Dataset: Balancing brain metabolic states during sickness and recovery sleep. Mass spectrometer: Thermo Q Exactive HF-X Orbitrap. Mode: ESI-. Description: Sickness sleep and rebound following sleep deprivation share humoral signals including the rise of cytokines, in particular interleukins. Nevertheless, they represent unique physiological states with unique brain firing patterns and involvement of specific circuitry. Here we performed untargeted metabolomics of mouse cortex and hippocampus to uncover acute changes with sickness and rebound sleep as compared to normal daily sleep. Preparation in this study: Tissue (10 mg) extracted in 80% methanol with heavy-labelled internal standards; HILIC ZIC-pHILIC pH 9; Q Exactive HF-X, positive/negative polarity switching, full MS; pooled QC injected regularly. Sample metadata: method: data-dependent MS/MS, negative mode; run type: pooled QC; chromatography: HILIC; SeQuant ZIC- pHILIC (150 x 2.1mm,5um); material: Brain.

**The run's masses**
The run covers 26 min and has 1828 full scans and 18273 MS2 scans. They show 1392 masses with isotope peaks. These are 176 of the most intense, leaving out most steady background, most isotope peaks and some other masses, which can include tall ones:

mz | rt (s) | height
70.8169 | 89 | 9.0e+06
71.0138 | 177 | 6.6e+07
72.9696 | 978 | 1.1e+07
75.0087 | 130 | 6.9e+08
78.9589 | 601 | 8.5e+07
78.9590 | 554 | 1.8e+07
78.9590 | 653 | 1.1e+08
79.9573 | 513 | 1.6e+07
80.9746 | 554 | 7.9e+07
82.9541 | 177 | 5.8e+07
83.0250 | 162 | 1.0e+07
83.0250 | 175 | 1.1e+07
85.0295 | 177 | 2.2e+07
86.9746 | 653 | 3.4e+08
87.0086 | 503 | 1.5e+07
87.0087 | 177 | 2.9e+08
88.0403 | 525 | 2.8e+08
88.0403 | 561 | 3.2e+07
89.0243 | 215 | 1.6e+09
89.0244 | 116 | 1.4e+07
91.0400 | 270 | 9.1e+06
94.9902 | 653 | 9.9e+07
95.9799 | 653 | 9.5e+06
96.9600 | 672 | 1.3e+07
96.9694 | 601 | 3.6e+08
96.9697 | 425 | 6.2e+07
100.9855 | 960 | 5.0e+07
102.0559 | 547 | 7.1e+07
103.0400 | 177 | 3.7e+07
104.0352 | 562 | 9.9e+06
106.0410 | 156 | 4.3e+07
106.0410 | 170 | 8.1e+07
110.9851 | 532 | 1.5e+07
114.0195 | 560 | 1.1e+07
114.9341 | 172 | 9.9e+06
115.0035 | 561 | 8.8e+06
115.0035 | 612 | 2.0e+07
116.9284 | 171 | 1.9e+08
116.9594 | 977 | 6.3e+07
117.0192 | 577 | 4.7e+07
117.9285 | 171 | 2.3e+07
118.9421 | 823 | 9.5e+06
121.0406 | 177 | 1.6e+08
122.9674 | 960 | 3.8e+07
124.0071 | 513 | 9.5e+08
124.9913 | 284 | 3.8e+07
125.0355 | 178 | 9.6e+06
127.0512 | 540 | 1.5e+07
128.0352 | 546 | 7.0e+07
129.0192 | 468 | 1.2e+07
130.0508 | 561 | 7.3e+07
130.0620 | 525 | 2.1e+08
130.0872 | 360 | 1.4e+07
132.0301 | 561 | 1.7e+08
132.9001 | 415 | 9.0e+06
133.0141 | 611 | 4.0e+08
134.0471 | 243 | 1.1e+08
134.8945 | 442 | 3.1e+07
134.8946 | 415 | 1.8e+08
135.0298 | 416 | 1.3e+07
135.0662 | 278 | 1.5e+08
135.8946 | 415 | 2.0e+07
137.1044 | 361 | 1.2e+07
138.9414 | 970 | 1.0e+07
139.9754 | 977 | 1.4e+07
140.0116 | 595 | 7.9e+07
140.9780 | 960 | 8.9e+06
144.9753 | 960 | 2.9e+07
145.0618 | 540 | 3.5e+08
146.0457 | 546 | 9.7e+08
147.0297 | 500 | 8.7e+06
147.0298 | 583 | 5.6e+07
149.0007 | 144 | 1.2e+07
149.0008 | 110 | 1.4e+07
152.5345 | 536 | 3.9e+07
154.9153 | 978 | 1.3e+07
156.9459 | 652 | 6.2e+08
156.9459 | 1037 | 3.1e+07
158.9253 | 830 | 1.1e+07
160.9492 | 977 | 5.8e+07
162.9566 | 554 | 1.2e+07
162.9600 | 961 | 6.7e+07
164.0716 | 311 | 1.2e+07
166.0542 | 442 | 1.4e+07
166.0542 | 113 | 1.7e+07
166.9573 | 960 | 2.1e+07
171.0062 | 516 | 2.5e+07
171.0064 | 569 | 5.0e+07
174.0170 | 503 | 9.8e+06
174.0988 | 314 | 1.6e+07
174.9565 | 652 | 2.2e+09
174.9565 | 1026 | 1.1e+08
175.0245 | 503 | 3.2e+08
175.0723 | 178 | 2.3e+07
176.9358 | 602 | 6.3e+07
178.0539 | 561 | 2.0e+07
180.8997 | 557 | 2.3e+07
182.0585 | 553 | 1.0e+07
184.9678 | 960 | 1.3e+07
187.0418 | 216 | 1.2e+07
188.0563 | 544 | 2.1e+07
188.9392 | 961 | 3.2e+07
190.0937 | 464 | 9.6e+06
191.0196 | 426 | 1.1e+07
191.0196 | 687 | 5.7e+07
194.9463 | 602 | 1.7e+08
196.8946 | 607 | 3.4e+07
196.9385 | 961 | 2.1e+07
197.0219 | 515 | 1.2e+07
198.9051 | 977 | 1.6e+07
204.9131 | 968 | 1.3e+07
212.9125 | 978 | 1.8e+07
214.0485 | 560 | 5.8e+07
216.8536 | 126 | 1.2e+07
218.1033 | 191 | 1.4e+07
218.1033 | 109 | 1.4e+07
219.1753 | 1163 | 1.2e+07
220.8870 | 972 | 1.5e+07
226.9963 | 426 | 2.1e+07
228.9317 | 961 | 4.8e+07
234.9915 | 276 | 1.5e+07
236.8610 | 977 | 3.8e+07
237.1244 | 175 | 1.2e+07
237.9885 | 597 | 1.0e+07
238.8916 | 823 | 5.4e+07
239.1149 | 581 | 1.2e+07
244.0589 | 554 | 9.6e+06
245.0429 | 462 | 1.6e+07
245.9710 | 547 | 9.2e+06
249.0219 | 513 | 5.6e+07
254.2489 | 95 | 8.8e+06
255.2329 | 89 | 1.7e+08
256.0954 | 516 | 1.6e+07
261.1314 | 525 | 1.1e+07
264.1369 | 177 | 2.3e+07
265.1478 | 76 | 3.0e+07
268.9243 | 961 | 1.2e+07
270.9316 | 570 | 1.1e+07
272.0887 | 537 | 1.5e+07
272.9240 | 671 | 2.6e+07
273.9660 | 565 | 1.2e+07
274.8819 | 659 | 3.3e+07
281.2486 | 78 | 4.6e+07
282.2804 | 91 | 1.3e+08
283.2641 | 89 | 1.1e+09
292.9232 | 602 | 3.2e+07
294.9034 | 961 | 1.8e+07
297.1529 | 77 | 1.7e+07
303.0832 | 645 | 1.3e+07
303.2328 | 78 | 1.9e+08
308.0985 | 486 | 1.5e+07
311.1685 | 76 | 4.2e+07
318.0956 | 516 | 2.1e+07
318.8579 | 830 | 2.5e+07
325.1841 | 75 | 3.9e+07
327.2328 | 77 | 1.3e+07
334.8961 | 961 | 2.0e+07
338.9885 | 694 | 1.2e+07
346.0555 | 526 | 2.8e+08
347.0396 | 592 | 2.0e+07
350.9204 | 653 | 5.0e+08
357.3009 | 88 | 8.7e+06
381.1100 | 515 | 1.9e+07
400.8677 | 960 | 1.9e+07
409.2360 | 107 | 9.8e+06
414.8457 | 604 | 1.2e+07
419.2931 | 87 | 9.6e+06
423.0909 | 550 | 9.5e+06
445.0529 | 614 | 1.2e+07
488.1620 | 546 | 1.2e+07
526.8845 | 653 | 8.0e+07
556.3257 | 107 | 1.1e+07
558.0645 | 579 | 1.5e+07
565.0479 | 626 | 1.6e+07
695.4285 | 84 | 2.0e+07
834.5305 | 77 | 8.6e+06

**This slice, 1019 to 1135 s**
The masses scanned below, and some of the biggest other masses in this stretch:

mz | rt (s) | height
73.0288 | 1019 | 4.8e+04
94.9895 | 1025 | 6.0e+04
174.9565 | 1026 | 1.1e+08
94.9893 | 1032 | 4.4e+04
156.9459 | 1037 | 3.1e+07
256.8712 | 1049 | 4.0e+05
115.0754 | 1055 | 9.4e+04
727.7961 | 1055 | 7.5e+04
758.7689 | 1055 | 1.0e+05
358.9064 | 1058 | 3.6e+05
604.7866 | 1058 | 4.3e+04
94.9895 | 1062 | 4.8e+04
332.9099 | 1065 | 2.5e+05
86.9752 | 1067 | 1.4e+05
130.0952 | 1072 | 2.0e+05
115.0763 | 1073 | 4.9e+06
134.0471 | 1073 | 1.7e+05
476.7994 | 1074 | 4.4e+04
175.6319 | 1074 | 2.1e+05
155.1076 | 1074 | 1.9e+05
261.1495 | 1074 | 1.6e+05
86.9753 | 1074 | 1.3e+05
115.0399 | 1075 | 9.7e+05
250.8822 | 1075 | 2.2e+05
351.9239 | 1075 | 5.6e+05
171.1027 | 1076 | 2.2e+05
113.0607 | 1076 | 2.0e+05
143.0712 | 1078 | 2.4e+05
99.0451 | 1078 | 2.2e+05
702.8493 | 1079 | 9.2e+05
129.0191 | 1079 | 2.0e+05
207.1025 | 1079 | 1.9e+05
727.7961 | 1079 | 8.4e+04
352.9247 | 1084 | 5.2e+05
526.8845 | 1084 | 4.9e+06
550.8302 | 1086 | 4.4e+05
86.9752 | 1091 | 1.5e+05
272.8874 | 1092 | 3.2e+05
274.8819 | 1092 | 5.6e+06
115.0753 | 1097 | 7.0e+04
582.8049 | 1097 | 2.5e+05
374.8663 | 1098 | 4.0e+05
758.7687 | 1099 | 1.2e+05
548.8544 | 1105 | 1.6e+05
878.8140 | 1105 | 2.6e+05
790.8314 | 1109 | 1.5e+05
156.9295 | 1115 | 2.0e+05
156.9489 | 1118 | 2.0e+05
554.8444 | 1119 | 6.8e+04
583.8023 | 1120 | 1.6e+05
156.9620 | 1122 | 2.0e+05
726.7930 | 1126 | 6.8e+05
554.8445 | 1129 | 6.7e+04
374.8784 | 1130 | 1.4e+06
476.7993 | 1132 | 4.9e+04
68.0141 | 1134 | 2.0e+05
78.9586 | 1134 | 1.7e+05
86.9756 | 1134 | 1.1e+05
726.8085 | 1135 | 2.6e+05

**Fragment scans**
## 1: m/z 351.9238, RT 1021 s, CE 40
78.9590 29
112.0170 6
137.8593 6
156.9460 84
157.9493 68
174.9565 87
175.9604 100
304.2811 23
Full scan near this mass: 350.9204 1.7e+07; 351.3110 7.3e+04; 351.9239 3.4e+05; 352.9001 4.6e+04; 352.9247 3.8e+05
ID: Likely inorganic or metal-containing ion.

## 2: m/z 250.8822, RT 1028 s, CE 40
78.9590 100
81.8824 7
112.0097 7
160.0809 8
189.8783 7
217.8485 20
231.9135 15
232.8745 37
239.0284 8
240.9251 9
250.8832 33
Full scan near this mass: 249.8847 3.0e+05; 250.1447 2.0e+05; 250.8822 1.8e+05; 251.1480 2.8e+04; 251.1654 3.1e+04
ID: Likely inorganic or metal-containing ion.

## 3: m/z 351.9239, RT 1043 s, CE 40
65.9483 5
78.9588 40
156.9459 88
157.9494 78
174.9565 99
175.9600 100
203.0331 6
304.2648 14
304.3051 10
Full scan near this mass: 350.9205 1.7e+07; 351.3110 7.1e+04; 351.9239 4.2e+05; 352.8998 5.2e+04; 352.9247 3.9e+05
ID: Likely inorganic or metal-containing ion.

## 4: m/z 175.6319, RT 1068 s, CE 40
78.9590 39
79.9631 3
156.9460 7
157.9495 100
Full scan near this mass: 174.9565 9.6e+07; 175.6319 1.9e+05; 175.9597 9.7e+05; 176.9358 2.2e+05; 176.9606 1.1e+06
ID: Likely inorganic or metal-containing ion. The spectrum may be mixed.

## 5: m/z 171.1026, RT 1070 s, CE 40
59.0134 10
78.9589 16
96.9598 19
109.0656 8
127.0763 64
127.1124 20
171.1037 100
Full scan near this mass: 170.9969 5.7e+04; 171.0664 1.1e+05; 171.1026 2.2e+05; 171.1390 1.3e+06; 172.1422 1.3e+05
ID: The ion is C9H15O3-.
Annotated peaks: 171.1037: C9H15O3- (precursor); 127.1124: C8H15O- (loss of CO2); 127.0763: C7H11O2- (loss of C2H4O); 109.0656: C7H9O- (loss of C2H6O2); 59.0134: C2H3O2-

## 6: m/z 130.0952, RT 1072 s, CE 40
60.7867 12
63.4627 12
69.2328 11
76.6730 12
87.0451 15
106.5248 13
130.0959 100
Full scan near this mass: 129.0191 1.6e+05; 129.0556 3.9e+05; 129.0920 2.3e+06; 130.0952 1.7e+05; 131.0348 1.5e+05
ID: The ion is C7H13O2-. What was isolated is the M+1 isotope of that ion.

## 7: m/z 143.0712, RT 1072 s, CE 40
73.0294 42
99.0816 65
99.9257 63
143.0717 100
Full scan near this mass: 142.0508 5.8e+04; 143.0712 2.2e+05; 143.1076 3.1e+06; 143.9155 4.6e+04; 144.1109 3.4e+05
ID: The ion is C7H11O3-.
Annotated peaks: 143.0717: C7H11O3- (precursor); 99.0816: C6H11O- (loss of CO2); 73.0294: C3H5O2- (loss of C4H6O)

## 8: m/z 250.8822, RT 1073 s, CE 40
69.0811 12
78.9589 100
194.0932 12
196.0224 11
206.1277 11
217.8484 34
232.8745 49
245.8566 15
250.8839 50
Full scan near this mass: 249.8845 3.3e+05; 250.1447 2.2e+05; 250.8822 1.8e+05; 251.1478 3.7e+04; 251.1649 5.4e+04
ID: Likely inorganic or metal-containing ion.

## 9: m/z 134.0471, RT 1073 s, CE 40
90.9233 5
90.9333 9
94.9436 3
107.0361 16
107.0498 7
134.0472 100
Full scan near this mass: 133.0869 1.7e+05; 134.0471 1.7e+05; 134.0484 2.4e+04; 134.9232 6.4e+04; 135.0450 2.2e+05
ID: The ion is C5H4N5-.

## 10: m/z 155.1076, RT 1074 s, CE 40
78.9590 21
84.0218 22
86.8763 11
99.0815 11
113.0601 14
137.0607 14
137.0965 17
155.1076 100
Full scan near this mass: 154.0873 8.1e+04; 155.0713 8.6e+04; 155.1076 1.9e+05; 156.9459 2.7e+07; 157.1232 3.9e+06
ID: Tentatively 4-Hydroxynonenal, CCCCCC(O)C=CC=O or a related isomer (C9H16O2, [M-H]-).
Annotated peaks: 155.1076: C9H15O2- (precursor); 137.0965: C9H13O- (loss of H2O); 113.0601: C6H9O2- (loss of C3H6); 99.0815: C6H11O- (loss of C3H4O)
Chance of each structure for C9H16O2 [M-H]-: 4-Hydroxynonenal, CCCCCC(O)C=CC=O 0.30; something else 0.70

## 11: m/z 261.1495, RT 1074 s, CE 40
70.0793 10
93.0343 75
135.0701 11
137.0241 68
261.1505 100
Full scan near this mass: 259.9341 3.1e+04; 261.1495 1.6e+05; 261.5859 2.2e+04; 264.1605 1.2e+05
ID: Tentatively Homosalate, CC1CC(OC(=O)c2ccccc2O)CC(C)(C)C1 (C16H22O3, [M-H]-). Likely class: Benzene and substituted derivatives.
Annotated peaks: 261.1505: C16H21O3- (precursor); 137.0241: C7H5O3-; 93.0343: C6H5O-
Chance of each structure for C16H22O3 [M-H]-: Homosalate, CC1CC(OC(=O)c2ccccc2O)CC(C)(C)C1 0.65; 2-(3,3,5-trimethylcyclohexyl)oxybenzoic acid, CC1CC(Oc2ccccc2C(=O)O)CC(C)(C)C1 0.07; something else 0.28

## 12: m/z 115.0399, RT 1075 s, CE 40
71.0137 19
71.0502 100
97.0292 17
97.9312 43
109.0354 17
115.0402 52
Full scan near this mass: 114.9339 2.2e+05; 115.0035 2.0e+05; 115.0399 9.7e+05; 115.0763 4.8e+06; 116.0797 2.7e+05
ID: Likely formula C5H8O3 ([M-H]-, ion C5H7O3-).
Annotated peaks: 115.0402: C5H7O3- (precursor); 97.0292: C5H5O2- (loss of H2O); 71.0502: C4H7O- (loss of CO2); 71.0137: C3H3O2- (loss of C2H4O)
Chance of each structure for C5H8O3 [M-H]-: Levulinic acid, CC(=O)CCC(=O)O 0.37; 5-oxopentanoate, O=CCCCC(=O)O 0.08; 2-Oxopentanoic acid, CCCC(=O)C(=O)O 0.04; something else 0.51

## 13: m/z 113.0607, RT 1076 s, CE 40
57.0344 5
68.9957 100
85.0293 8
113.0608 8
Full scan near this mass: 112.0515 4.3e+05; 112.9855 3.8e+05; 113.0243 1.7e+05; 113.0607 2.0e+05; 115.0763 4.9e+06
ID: Likely formula C6H10O2 ([M-H]-, ion C6H9O2-). Some main peaks are unassigned, so the spectrum may be mixed. The spectrum may be mixed.

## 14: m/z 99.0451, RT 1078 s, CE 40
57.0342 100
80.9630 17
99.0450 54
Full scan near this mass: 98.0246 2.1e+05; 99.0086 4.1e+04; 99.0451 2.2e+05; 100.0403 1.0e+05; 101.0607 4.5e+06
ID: Likely formula C5H8O2 ([M-H]-, ion C5H7O2-).
Annotated peaks: 99.0450: C5H7O2- (precursor); 57.0342: C3H5O- (loss of C2H2O)

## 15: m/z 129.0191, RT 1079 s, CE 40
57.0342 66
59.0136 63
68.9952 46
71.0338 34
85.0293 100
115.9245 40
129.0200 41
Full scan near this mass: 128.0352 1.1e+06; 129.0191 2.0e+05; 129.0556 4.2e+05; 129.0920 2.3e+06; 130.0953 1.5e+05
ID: The ion is C5H5O4-.
Annotated peaks: 129.0200: C5H5O4- (precursor); 85.0293: C4H5O2- (loss of CO2); 59.0136: C2H3O2- (loss of C3H2O2); 57.0342: C3H5O- (loss of C2O3)

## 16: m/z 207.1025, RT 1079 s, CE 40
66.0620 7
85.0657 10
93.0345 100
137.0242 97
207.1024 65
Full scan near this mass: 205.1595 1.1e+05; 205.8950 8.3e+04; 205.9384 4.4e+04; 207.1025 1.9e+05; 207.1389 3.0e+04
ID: Likely formula C12H16O3 ([M-H]-, ion C12H15O3-).
Annotated peaks: 207.1024: C12H15O3- (precursor); 137.0242: C7H5O3- (loss of C5H10); 93.0345: C6H5O-; 85.0657: C5H9O-
Chance of each structure for C12H16O3 [M-H]-: Isoamyl salicylate, CC(C)CCOC(=O)c1ccccc1O 0.35; Amyl salicylate, CCCCCOC(=O)c1ccccc1O 0.21; 2-methylbutyl 2-hydroxybenzoate, CCC(C)COC(=O)c1ccccc1O 0.04; something else 0.40

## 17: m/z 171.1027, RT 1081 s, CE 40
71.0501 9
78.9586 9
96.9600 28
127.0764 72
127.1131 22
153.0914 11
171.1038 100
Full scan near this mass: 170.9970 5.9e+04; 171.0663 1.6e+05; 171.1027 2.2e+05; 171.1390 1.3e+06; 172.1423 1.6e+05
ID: The ion is C9H15O3-.
Annotated peaks: 171.1038: C9H15O3- (precursor); 153.0914: C9H13O2- (loss of H2O); 127.1131: C8H15O- (loss of CO2); 127.0764: C7H11O2- (loss of C2H4O); 71.0501: C4H7O-

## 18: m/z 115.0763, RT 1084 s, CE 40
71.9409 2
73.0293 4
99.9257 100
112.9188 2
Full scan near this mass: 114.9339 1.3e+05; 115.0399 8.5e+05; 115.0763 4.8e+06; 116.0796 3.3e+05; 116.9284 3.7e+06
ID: Likely formula C6H12O2 ([M-H]-, ion C6H11O2-). Some main peaks are unassigned, so the spectrum may be mixed.

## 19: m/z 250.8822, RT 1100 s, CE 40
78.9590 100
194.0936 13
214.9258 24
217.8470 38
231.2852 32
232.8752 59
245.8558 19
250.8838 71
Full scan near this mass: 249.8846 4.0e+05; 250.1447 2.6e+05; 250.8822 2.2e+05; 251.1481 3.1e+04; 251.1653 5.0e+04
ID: Likely inorganic or metal-containing ion.

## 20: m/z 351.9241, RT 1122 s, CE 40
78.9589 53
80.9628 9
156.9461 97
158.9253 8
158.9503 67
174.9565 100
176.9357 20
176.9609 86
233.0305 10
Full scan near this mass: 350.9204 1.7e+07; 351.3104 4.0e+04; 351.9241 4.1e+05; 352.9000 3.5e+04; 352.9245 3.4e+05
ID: Likely inorganic or metal-containing ion.

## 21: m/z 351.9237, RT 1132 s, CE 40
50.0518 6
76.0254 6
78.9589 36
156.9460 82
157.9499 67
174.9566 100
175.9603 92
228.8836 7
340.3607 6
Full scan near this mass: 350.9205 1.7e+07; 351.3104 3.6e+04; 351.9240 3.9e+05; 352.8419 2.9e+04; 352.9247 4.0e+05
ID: Likely inorganic or metal-containing ion.

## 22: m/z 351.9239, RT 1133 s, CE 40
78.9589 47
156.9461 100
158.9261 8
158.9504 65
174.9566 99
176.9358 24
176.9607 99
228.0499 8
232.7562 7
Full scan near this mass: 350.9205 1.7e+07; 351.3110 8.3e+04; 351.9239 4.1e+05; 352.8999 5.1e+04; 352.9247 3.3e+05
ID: Likely inorganic or metal-containing ion.

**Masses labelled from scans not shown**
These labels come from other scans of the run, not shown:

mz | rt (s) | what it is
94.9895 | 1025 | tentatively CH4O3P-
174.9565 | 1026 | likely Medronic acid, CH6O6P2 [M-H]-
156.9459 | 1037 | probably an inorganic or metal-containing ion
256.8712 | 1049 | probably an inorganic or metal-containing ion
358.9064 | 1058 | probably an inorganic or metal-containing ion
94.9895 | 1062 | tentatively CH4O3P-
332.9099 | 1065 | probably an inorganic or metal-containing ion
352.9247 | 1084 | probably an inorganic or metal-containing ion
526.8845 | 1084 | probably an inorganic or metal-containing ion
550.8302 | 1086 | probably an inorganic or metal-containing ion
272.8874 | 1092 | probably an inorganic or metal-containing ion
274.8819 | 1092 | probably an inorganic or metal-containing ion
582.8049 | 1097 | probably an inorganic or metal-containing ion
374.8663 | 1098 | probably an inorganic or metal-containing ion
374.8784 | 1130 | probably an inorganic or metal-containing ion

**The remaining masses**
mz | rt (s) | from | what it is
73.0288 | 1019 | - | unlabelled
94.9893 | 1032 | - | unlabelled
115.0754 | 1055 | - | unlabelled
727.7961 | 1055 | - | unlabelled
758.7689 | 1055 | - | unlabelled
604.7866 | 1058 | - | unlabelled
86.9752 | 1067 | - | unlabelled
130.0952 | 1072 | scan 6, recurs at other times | perhaps an isotope peak of C7H13O2- (perhaps background, or a peak's tail)
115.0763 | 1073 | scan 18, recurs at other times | probably C6H12O2 [M-H]- (the spectrum may be mixed) (perhaps background, or a peak's tail)
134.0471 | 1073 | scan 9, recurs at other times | probably C5H4N5- (perhaps background, or a peak's tail)
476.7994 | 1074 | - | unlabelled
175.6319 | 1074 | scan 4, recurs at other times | probably an inorganic or metal-containing ion (perhaps background, or a peak's tail)
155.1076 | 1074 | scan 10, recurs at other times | tentatively 4-Hydroxynonenal or an isomer, C9H16O2 [M-H]- (perhaps background, or a peak's tail)
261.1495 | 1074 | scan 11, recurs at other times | tentatively Homosalate, C16H22O3 [M-H]-, usually a lab contaminant (perhaps background, or a peak's tail)
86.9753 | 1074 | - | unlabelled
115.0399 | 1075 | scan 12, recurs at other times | probably C5H8O3 [M-H]- (perhaps background, or a peak's tail)
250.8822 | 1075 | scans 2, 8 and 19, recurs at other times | probably an inorganic or metal-containing ion (perhaps background, or a peak's tail)
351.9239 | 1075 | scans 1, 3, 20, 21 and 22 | probably an inorganic or metal-containing ion
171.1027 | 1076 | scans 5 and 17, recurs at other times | C9H15O3- (perhaps background, or a peak's tail)
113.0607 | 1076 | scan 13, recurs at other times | probably C6H10O2 [M-H]- (the spectrum may be mixed) (perhaps background, or a peak's tail)
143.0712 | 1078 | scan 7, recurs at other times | C7H11O3- (perhaps background, or a peak's tail)
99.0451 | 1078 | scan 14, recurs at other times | probably C5H8O2 [M-H]- (perhaps background, or a peak's tail)
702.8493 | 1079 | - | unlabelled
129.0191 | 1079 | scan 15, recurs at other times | C5H5O4- (perhaps background, or a peak's tail)
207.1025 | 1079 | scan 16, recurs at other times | probably C12H16O3 [M-H]- (perhaps background, or a peak's tail)
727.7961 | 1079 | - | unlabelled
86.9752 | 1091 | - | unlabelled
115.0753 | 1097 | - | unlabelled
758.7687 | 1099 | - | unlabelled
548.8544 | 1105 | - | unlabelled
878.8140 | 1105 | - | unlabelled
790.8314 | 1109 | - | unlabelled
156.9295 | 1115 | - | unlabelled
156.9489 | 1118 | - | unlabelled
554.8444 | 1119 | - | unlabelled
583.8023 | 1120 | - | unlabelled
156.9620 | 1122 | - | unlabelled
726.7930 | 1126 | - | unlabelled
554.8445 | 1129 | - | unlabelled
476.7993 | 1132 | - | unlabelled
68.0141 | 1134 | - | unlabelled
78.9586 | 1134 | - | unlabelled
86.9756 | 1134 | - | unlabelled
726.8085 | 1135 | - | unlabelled